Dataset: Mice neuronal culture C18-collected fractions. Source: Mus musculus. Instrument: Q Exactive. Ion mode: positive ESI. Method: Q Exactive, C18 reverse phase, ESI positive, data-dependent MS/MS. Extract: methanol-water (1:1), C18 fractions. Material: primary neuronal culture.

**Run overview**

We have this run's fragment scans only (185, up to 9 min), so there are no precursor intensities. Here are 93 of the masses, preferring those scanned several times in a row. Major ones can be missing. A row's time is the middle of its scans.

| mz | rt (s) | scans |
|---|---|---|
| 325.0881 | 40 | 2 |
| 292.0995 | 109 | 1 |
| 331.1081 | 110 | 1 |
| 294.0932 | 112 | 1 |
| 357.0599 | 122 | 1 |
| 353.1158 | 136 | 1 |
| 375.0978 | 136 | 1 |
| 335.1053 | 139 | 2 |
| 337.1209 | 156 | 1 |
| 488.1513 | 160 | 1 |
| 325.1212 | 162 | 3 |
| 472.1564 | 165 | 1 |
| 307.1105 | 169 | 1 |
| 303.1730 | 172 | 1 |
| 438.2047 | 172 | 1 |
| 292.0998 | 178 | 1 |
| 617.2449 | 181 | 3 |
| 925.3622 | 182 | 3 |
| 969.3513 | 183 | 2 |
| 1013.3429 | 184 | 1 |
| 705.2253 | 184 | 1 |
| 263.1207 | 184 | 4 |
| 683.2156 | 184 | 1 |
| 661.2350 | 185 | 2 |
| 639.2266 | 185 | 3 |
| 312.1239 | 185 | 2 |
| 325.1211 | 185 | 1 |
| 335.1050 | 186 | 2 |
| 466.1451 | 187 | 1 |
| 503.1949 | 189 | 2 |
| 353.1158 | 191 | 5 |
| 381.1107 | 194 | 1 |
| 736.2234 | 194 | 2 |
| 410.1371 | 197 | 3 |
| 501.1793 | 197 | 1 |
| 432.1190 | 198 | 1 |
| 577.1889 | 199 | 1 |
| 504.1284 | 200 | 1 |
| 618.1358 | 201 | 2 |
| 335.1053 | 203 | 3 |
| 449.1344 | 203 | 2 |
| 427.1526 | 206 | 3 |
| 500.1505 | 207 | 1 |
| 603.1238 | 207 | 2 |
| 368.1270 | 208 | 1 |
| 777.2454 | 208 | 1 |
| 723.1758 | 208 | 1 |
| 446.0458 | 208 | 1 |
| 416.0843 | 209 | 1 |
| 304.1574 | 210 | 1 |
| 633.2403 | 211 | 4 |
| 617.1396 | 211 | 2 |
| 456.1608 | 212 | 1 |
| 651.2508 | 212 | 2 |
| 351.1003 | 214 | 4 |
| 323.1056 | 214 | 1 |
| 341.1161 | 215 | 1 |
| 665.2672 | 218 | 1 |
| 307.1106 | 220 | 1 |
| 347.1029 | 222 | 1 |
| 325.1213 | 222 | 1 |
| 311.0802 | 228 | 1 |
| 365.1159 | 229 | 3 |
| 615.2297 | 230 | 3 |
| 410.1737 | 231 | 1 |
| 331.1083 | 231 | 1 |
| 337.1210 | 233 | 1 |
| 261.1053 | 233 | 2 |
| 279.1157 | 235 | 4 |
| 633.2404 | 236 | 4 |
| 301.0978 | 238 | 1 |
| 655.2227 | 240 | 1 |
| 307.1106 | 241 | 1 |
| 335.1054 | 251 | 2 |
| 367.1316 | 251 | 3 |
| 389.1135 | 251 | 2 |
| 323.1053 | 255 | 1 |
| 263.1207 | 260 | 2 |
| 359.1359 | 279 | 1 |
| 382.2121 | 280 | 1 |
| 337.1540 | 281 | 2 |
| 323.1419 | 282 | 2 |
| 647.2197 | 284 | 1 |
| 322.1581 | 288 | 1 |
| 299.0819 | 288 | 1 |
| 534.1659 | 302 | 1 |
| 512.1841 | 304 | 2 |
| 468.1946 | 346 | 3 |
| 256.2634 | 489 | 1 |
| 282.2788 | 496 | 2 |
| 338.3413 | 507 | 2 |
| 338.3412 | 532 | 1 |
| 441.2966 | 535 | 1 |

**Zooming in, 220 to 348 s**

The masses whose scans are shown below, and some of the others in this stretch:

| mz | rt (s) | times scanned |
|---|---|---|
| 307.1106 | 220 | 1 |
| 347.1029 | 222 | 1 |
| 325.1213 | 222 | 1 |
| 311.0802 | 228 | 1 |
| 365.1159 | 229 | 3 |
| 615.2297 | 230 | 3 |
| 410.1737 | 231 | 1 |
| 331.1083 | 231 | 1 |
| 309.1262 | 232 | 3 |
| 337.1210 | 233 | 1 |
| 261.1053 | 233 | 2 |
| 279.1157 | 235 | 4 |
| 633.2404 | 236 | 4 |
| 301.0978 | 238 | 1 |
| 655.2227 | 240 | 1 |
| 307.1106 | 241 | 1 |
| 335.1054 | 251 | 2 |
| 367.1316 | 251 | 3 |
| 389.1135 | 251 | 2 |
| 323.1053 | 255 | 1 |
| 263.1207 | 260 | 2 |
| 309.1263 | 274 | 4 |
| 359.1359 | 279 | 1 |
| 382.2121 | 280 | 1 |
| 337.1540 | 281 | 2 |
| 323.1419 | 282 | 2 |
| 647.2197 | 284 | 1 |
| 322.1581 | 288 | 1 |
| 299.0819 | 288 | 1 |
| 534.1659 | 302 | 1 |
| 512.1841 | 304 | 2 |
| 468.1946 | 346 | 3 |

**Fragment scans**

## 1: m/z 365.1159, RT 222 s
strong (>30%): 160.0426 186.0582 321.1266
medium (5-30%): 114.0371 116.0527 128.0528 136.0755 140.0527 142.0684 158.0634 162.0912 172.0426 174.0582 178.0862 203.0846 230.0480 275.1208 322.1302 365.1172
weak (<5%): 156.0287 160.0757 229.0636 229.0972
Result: C17H21N2O5S+; most likely C17H20N2O5S as [M+H]+. No structure assigned.
Peaks: 114.0371 C5H8NS+; 116.0527 C5H10NS+; 128.0528 C6H10NS+; 136.0755 C8H10NO+; 140.0527 C7H10NS+; 142.0684 C7H12NS+; 156.0287 C6H6NO4+; 158.0634 C7H12NOS+; 160.0426 C6H10NO2S+; 160.0757 C10H10NO+; 162.0912 C10H12NO+; 172.0426 C7H10NO2S+; 174.0582 C7H12NO2S+; 178.0862 C10H12NO2+; 186.0582 C8H12NO2S+; 229.0636 C9H13N2O3S+; 229.0972 C13H13N2O2+; 230.0480 C9H12NO4S+; 275.1208 C15H19N2OS+; 321.1266 C16H21N2O3S+; 365.1172 precursor

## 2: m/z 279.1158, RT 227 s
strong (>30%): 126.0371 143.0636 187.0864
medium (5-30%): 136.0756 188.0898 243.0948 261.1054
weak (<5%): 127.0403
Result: Ion formula probably C14H19N2O2S+.
Peaks: 126.0371 C6H8NS+; 136.0756 C8H10NO+; 143.0636 C6H11N2S+; 187.0864 C11H11N2O+; 243.0948 C14H15N2S+; 261.1054 C14H17N2OS+

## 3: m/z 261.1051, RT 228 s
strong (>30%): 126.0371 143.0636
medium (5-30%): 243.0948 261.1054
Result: C14H17N2OS+; most likely C14H16N2OS as [M+H]+. No structure assigned. Class: Benzene and substituted derivatives.
Peaks: 126.0371 C6H8NS+; 143.0636 C6H11N2S+; 243.0948 C14H15N2S+; 261.1054 precursor

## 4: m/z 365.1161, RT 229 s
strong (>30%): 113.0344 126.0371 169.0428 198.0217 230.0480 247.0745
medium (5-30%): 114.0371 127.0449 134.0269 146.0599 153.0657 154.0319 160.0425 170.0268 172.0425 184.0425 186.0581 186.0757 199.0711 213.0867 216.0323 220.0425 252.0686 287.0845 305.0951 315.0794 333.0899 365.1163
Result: C17H21N2O5S+; most likely C17H20N2O5S as [M+H]+. No structure assigned.
Peaks: 113.0344 C4H5N2O2+; 126.0371 C6H8NS+; 134.0269 C4H8NO2S+; 146.0599 C9H8NO+; 153.0657 C7H9N2O2+; 154.0319 C7H8NOS+; 160.0425 C6H10NO2S+; 169.0428 C7H9N2OS+; 170.0268 C7H8NO2S+; 172.0425 C7H10NO2S+; 184.0425 C8H10NO2S+; 186.0581 C8H12NO2S+; 186.0757 C8H12NO4+; 198.0217 C8H8NO3S+; 199.0711 C8H11N2O4+; 213.0867 C9H13N2O4+; 216.0323 C8H10NO4S+; 220.0425 C11H10NO2S+; 230.0480 C9H12NO4S+; 247.0745 C9H15N2O4S+; 252.0686 C12H14NO3S+; 287.0845 C15H15N2O2S+; 305.0951 C15H17N2O3S+; 315.0794 C16H15N2O3S+; 333.0899 C16H17N2O4S+; 365.1163 precursor

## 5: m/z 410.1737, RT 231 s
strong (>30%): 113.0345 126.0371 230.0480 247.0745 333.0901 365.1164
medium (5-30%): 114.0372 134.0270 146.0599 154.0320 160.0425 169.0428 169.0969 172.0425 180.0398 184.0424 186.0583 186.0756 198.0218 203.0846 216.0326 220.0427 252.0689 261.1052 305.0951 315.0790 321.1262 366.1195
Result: Mass differences fit C2H7N to 365.1164. Fragments with one fitting formula: 113.0345 C4H5N2O2+. Formula candidates: C19H28N3O5S+ 0.46.

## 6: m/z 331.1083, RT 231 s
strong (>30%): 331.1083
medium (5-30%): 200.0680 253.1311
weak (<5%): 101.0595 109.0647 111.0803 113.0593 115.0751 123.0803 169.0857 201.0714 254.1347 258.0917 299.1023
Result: C15H20N2NaO3S+; most likely C15H20N2O3S as [M+Na]+. No structure assigned.
Structure candidates for C15H20N2O3S [M+Na]+, most likely first: 0.34 benzylpenilloic acid, CC1(C)SC(CNC(=O)Cc2ccccc2)NC1C(=O)O; 0.66 other
Peaks: 101.0595 C5H9O2+; 109.0647 C7H9O+; 111.0803 C7H11O+; 113.0593 C6H9O2+; 115.0751 C6H11O2+; 123.0803 C8H11O+; 169.0857 C9H13O3+; 200.0680 C10H11NNaO2+; 253.1311 C14H18N2NaO+; 258.0917 C13H17NNaOS+; 331.1083 precursor

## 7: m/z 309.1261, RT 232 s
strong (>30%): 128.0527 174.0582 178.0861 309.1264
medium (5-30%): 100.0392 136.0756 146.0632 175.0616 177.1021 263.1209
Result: The ion is C15H21N2O3S+. Class: Carboxylic acids and derivatives.
Peaks: 100.0392 C4H6NO2+; 128.0527 C6H10NS+; 136.0756 C8H10NO+; 146.0632 C6H12NOS+; 174.0582 C7H12NO2S+; 177.1021 C10H13N2O+; 178.0861 C10H12NO2+; 263.1209 C14H19N2OS+; 309.1264 precursor

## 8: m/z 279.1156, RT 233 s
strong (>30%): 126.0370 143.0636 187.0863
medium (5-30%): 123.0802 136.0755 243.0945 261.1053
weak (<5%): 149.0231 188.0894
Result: Ion formula probably C14H19N2O2S+.
Peaks: 123.0802 C8H11O+; 126.0370 C6H8NS+; 136.0755 C8H10NO+; 143.0636 C6H11N2S+; 187.0863 C11H11N2O+; 243.0945 C14H15N2S+; 261.1053 C14H17N2OS+

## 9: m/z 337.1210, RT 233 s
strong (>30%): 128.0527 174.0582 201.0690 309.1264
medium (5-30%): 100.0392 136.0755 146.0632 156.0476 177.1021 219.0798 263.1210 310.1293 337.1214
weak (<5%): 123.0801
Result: C16H21N2O4S+; most likely C16H20N2O4S as [M+H]+. No structure assigned.
Peaks: 100.0392 C4H6NO2+; 123.0801 C8H11O+; 128.0527 C6H10NS+; 136.0755 C8H10NO+; 146.0632 C6H12NOS+; 156.0476 C7H10NOS+; 174.0582 C7H12NO2S+; 177.1021 C10H13N2O+; 201.0690 C8H13N2O2S+; 219.0798 C8H15N2O3S+; 263.1210 C14H19N2OS+; 309.1264 C15H21N2O3S+; 337.1214 precursor

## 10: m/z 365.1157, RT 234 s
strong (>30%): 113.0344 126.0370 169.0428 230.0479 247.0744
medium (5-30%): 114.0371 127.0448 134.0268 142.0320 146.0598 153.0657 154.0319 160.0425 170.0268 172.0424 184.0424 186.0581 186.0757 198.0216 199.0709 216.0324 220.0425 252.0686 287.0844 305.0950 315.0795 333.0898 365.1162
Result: C17H21N2O5S+; most likely C17H20N2O5S as [M+H]+. No structure assigned.
Peaks: 113.0344 C4H5N2O2+; 126.0370 C6H8NS+; 134.0268 C4H8NO2S+; 142.0320 C6H8NOS+; 146.0598 C9H8NO+; 153.0657 C7H9N2O2+; 154.0319 C7H8NOS+; 160.0425 C6H10NO2S+; 169.0428 C7H9N2OS+; 170.0268 C7H8NO2S+; 172.0424 C7H10NO2S+; 184.0424 C8H10NO2S+; 186.0581 C8H12NO2S+; 186.0757 C8H12NO4+; 198.0216 C8H8NO3S+; 199.0709 C8H11N2O4+; 216.0324 C8H10NO4S+; 220.0425 C11H10NO2S+; 230.0479 C9H12NO4S+; 247.0744 C9H15N2O4S+; 252.0686 C12H14NO3S+; 287.0844 C15H15N2O2S+; 305.0950 C15H17N2O3S+; 315.0795 C16H15N2O3S+; 333.0898 C16H17N2O4S+; 365.1162 precursor

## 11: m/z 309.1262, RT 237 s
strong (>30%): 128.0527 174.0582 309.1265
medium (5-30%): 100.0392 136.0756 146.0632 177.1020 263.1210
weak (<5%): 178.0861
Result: The ion is C15H21N2O3S+. Class: Carboxylic acids and derivatives.
Peaks: 100.0392 C4H6NO2+; 128.0527 C6H10NS+; 136.0756 C8H10NO+; 146.0632 C6H12NOS+; 174.0582 C7H12NO2S+; 177.1020 C10H13N2O+; 178.0861 C10H12NO2+; 263.1210 C14H19N2OS+; 309.1265 precursor

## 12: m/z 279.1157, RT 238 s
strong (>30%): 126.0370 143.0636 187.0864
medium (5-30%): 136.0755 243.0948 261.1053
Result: Ion formula probably C14H19N2O2S+.
Peaks: 126.0370 C6H8NS+; 136.0755 C8H10NO+; 143.0636 C6H11N2S+; 187.0864 C11H11N2O+; 243.0948 C14H15N2S+; 261.1053 C14H17N2OS+

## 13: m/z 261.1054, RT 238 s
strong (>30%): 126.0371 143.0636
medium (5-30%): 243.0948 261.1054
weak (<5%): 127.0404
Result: The ion is C14H17N2OS+. Class: Benzene and substituted derivatives.
Peaks: 126.0371 C6H8NS+; 143.0636 C6H11N2S+; 243.0948 C14H15N2S+; 261.1054 precursor

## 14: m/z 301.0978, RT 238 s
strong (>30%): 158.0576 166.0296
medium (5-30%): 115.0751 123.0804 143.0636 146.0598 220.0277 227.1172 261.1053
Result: Fragments with one fitting formula: 123.0804 C8H11O+.

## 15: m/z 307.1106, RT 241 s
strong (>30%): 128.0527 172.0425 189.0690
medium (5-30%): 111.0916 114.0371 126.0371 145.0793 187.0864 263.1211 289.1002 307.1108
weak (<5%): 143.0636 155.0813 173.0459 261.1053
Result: C15H19N2O3S+; most likely C15H18N2O3S as [M+H]+. No structure assigned.
Structure candidates for C15H18N2O3S [M+H]+, most likely first: 0.11 CC1(C)SC(CNC(=O)Cc2ccccc2)N=C1C(=O)O (in silico); 0.89 other
Peaks: 111.0916 C6H11N2+; 114.0371 C5H8NS+; 126.0371 C6H8NS+; 128.0527 C6H10NS+; 143.0636 C6H11N2S+; 145.0793 C6H13N2S+; 155.0813 C7H11N2O2+; 172.0425 C7H10NO2S+; 187.0864 C11H11N2O+; 189.0690 C7H13N2O2S+; 261.1053 C14H17N2OS+; 263.1211 C14H19N2OS+; 289.1002 C15H17N2O2S+; 307.1108 precursor

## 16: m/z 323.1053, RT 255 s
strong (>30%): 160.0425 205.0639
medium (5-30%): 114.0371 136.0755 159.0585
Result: C15H19N2O4S+; most likely C15H18N2O4S as [M+H]+. No structure assigned. Class: Carboxylic acids and derivatives.
Structure candidates for C15H18N2O4S [M+H]+, most likely first: 0.17 CC1(C)SC(C(=O)NC(=O)Cc2ccccc2)NC1C(=O)O (in silico); 0.83 other
Peaks: 114.0371 C5H8NS+; 136.0755 C8H10NO+; 159.0585 C6H11N2OS+; 160.0425 C6H10NO2S+; 205.0639 C7H13N2O3S+

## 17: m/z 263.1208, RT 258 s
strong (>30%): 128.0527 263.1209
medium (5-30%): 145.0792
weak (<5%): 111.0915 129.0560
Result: Ion formula probably C14H19N2OS+.
Peaks: 111.0915 C6H11N2+; 128.0527 C6H10NS+; 145.0792 C6H13N2S+; 263.1209 precursor

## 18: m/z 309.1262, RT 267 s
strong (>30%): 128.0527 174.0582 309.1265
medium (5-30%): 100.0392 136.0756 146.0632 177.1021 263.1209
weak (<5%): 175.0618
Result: [M+H]+ of C15H20N2O3S, probably benzylpenilloic acid, CC1(C)SC(CNC(=O)Cc2ccccc2)NC1C(=O)O. Class: Carboxylic acids and derivatives.
Structure candidates for C15H20N2O3S [M+H]+, most likely first: 0.70 benzylpenilloic acid, CC1(C)SC(CNC(=O)Cc2ccccc2)NC1C(=O)O; 0.30 other
Peaks: 100.0392 C4H6NO2+; 128.0527 C6H10NS+; 136.0756 C8H10NO+ (*NC(=O)Cc1ccccc1); 146.0632 C6H12NOS+; 174.0582 C7H12NO2S+ (*CC1NC(C(=O)O)C(C)(C)S1); 177.1021 C10H13N2O+; 263.1209 C14H19N2OS+; 309.1265 precursor

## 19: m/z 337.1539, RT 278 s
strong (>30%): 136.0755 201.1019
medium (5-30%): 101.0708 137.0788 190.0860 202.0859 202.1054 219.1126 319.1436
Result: C20H21N2O3+; most likely C20H20N2O3 as [M+H]+. No structure assigned.
Peaks: 101.0708 C4H9N2O+; 136.0755 C8H10NO+; 190.0860 C11H12NO2+; 201.1019 C12H13N2O+; 202.0859 C12H12NO2+; 219.1126 C12H15N2O2+; 319.1436 C20H19N2O2+

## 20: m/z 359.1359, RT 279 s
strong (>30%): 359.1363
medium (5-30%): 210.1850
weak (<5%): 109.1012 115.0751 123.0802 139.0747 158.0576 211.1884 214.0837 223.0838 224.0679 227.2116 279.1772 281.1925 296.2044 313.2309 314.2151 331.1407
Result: Elutes with scan 19, and the two masses fit one molecule, C20H20N2O3, as [M+H]+ there and [M+Na]+ here. So this ion is probably C20H20N2NaO3+.

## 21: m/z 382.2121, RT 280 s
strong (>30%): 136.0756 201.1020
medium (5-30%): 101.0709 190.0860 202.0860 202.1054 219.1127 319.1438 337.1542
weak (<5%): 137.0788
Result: Ion formula probably C22H28N3O3+.
Peaks: 101.0709 C4H9N2O+; 136.0756 C8H10NO+; 190.0860 C11H12NO2+; 201.1020 C12H13N2O+; 202.0860 C12H12NO2+; 219.1127 C12H15N2O2+; 319.1438 C20H19N2O2+; 337.1542 C20H21N2O3+

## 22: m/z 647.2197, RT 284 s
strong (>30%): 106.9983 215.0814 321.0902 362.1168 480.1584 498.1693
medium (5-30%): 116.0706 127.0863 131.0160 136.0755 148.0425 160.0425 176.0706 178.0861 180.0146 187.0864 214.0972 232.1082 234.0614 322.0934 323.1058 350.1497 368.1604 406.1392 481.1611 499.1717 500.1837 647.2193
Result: Fragments with one fitting formula: 136.0755 C8H10NO+, 127.0863 C6H11N2O+, 116.0706 C5H10NO2+. Formula candidates: C30H39N4O8S2+ 0.10.

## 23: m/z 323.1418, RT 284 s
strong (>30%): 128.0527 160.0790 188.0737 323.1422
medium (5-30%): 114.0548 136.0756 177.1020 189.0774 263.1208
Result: C16H23N2O3S+; most likely C16H22N2O3S as [M+H]+. No structure assigned. Class: Carboxylic acids and derivatives.
Structure candidates for C16H22N2O3S [M+H]+, most likely first: 0.15 COC(=O)C1NC(CNC(=O)Cc2ccccc2)SC1(C)C (in silico); 0.85 other
Peaks: 114.0548 C5H8NO2+; 128.0527 C6H10NS+; 136.0756 C8H10NO+; 160.0790 C7H14NOS+; 177.1020 C10H13N2O+; 188.0737 C8H14NO2S+; 263.1208 C14H19N2OS+; 323.1422 precursor

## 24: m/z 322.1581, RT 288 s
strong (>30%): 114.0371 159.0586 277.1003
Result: Mass differences fit C2H7N to 277.1003. Formula candidates: C16H24N3O2S+ 0.82. Top candidate: [M+H]+ of C16H23N3O2S. Under C16H24N3O2S+: assigned ions: 277.1003 C14H17N2O2S+, 159.0586 C6H11N2OS+, 114.0371 C5H8NS+.

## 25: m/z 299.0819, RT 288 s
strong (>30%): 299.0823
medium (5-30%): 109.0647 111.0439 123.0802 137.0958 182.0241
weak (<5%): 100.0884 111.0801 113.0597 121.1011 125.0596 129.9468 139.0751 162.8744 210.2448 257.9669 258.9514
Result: Fragments with one fitting formula: 109.0647 C7H9O+. Formula candidates: C14H16N2NaO2S+ 0.12.

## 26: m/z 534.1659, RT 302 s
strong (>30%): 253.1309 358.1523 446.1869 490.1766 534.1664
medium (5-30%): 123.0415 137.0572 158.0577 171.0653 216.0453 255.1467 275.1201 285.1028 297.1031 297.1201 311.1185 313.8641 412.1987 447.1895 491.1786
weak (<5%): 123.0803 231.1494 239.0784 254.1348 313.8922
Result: C26H29N3NaO6S+; most likely C26H29N3O6S as [M+Na]+. No structure assigned. Another ion of the same compound would help confirm this.
Peaks: 123.0415 C5H8NaO2+; 123.0803 C8H11O+; 137.0572 C6H10NaO2+; 158.0577 C8H9NNaO+; 171.0653 C8H11O4+; 231.1494 C14H19N2O+; 239.0784 C12H12N2NaO2+; 253.1309 C14H18N2NaO+; 255.1467 C14H20N2NaO+; 297.1201 C15H18N2NaO3+; 358.1523 C20H21N3NaO2+; 412.1987 C24H27N3NaO2+; 446.1869 C24H29N3NaO2S+; 490.1766 C25H29N3NaO4S+; 534.1664 precursor

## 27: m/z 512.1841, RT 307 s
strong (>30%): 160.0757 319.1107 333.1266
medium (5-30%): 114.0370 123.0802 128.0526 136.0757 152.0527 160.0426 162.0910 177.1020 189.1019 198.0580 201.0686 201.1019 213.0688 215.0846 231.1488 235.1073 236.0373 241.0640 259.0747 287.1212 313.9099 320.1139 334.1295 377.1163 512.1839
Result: Elutes with scan 26, and together they fit one molecule, C26H29N3O6S, as [M+Na]+ there and [M+H]+ here. So this ion is probably C26H30N3O6S+.
Peaks: 114.0370 C5H8NS+; 123.0802 C8H11O+; 128.0526 C6H10NS+; 136.0757 C8H10NO+; 152.0527 C8H10NS+; 160.0426 C6H10NO2S+; 160.0757 C10H10NO+; 162.0910 C10H12NO+; 177.1020 C10H13N2O+; 189.1019 C11H13N2O+; 198.0580 C9H12NO2S+; 201.0686 C8H13N2O2S+; 201.1019 C12H13N2O+; 213.0688 C9H13N2O2S+; 231.1488 C14H19N2O+; 235.1073 C12H15N2O3+; 236.0373 C11H10NO3S+; 287.1212 C16H19N2OS+; 377.1163 C18H21N2O5S+; 512.1839 precursor

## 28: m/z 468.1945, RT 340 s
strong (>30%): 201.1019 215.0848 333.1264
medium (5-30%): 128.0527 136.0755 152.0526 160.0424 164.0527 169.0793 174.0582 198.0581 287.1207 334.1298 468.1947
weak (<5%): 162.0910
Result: C25H30N3O4S+; most likely C25H29N3O4S as [M+H]+. No structure assigned.
Peaks: 128.0527 C6H10NS+; 136.0755 C8H10NO+; 152.0526 C8H10NS+; 160.0424 C6H10NO2S+; 162.0910 C10H12NO+; 164.0527 C9H10NS+; 169.0793 C8H13N2S+; 174.0582 C7H12NO2S+; 198.0581 C9H12NO2S+; 201.1019 C12H13N2O+; 287.1207 C16H19N2OS+; 333.1264 C17H21N2O3S+; 468.1947 precursor

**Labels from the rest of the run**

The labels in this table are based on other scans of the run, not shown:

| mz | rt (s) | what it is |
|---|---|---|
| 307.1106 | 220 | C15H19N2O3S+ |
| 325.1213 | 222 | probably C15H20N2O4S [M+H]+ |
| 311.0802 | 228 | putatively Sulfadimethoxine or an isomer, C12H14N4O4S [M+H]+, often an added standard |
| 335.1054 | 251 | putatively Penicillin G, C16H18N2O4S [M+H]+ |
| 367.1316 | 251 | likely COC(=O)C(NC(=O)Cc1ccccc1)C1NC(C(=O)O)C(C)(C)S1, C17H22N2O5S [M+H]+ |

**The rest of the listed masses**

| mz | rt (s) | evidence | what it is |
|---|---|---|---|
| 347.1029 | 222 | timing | probably [M+Na]+ of the molecule that gives 325.1213 (C15H20N2O4S) |
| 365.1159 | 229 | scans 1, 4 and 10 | probably C17H20N2O5S [M+H]+ |
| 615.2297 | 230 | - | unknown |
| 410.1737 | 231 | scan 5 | unknown |
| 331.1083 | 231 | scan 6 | probably C15H20N2O3S [M+Na]+ |
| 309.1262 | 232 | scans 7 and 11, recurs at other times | C15H21N2O3S+ (perhaps background, or a peak's tail) |
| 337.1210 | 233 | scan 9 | probably C16H20N2O4S [M+H]+ |
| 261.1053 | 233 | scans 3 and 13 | probably C14H16N2OS [M+H]+ |
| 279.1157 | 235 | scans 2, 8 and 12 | tentatively C14H19N2O2S+ |
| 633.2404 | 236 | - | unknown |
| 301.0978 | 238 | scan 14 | unknown |
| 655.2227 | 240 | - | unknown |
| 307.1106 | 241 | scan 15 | probably C15H18N2O3S [M+H]+ |
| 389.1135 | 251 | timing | probably [M+Na]+ of the molecule that gives 367.1316 (C17H22N2O5S) |
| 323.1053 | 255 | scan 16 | probably C15H18N2O4S [M+H]+ |
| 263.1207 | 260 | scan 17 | tentatively C14H19N2OS+ |
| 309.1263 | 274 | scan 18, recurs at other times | likely benzylpenilloic acid, C15H20N2O3S [M+H]+ (perhaps background, or a peak's tail) |
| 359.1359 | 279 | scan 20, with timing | probably [M+Na]+ of the molecule that gives 337.1540 (C20H20N2O3) |
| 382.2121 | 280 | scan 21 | tentatively C22H28N3O3+ |
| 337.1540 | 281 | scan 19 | probably C20H20N2O3 [M+H]+ |
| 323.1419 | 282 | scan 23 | probably C16H22N2O3S [M+H]+ |
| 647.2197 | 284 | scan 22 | unknown |
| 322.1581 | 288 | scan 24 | unknown |
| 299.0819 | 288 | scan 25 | unknown |
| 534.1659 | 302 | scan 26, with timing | probably [M+Na]+ of the molecule that gives 512.1841 (C26H29N3O6S) |
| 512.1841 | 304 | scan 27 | probably C26H29N3O6S [M+H]+ |
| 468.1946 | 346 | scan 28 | probably C25H29N3O4S [M+H]+ |

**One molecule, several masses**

- At 222 s, 2 masses probably come from one molecule, C15H20N2O4S: 325.1213 [M+H]+ and 347.1029 [M+Na]+.
- At 251 s, 2 masses probably come from one molecule, likely COC(=O)C(NC(=O)Cc1ccccc1)C1NC(C(=O)O)C(C)(C)S1 (C17H22N2O5S): 367.1316 [M+H]+ and 389.1135 [M+Na]+.
- At 281 s, 2 masses probably come from one molecule, C20H20N2O3: 337.1540 [M+H]+ and 359.1359 [M+Na]+.
- At 304 s, 2 masses probably come from one molecule, C26H29N3O6S: 512.1841 [M+H]+ and 534.1659 [M+Na]+.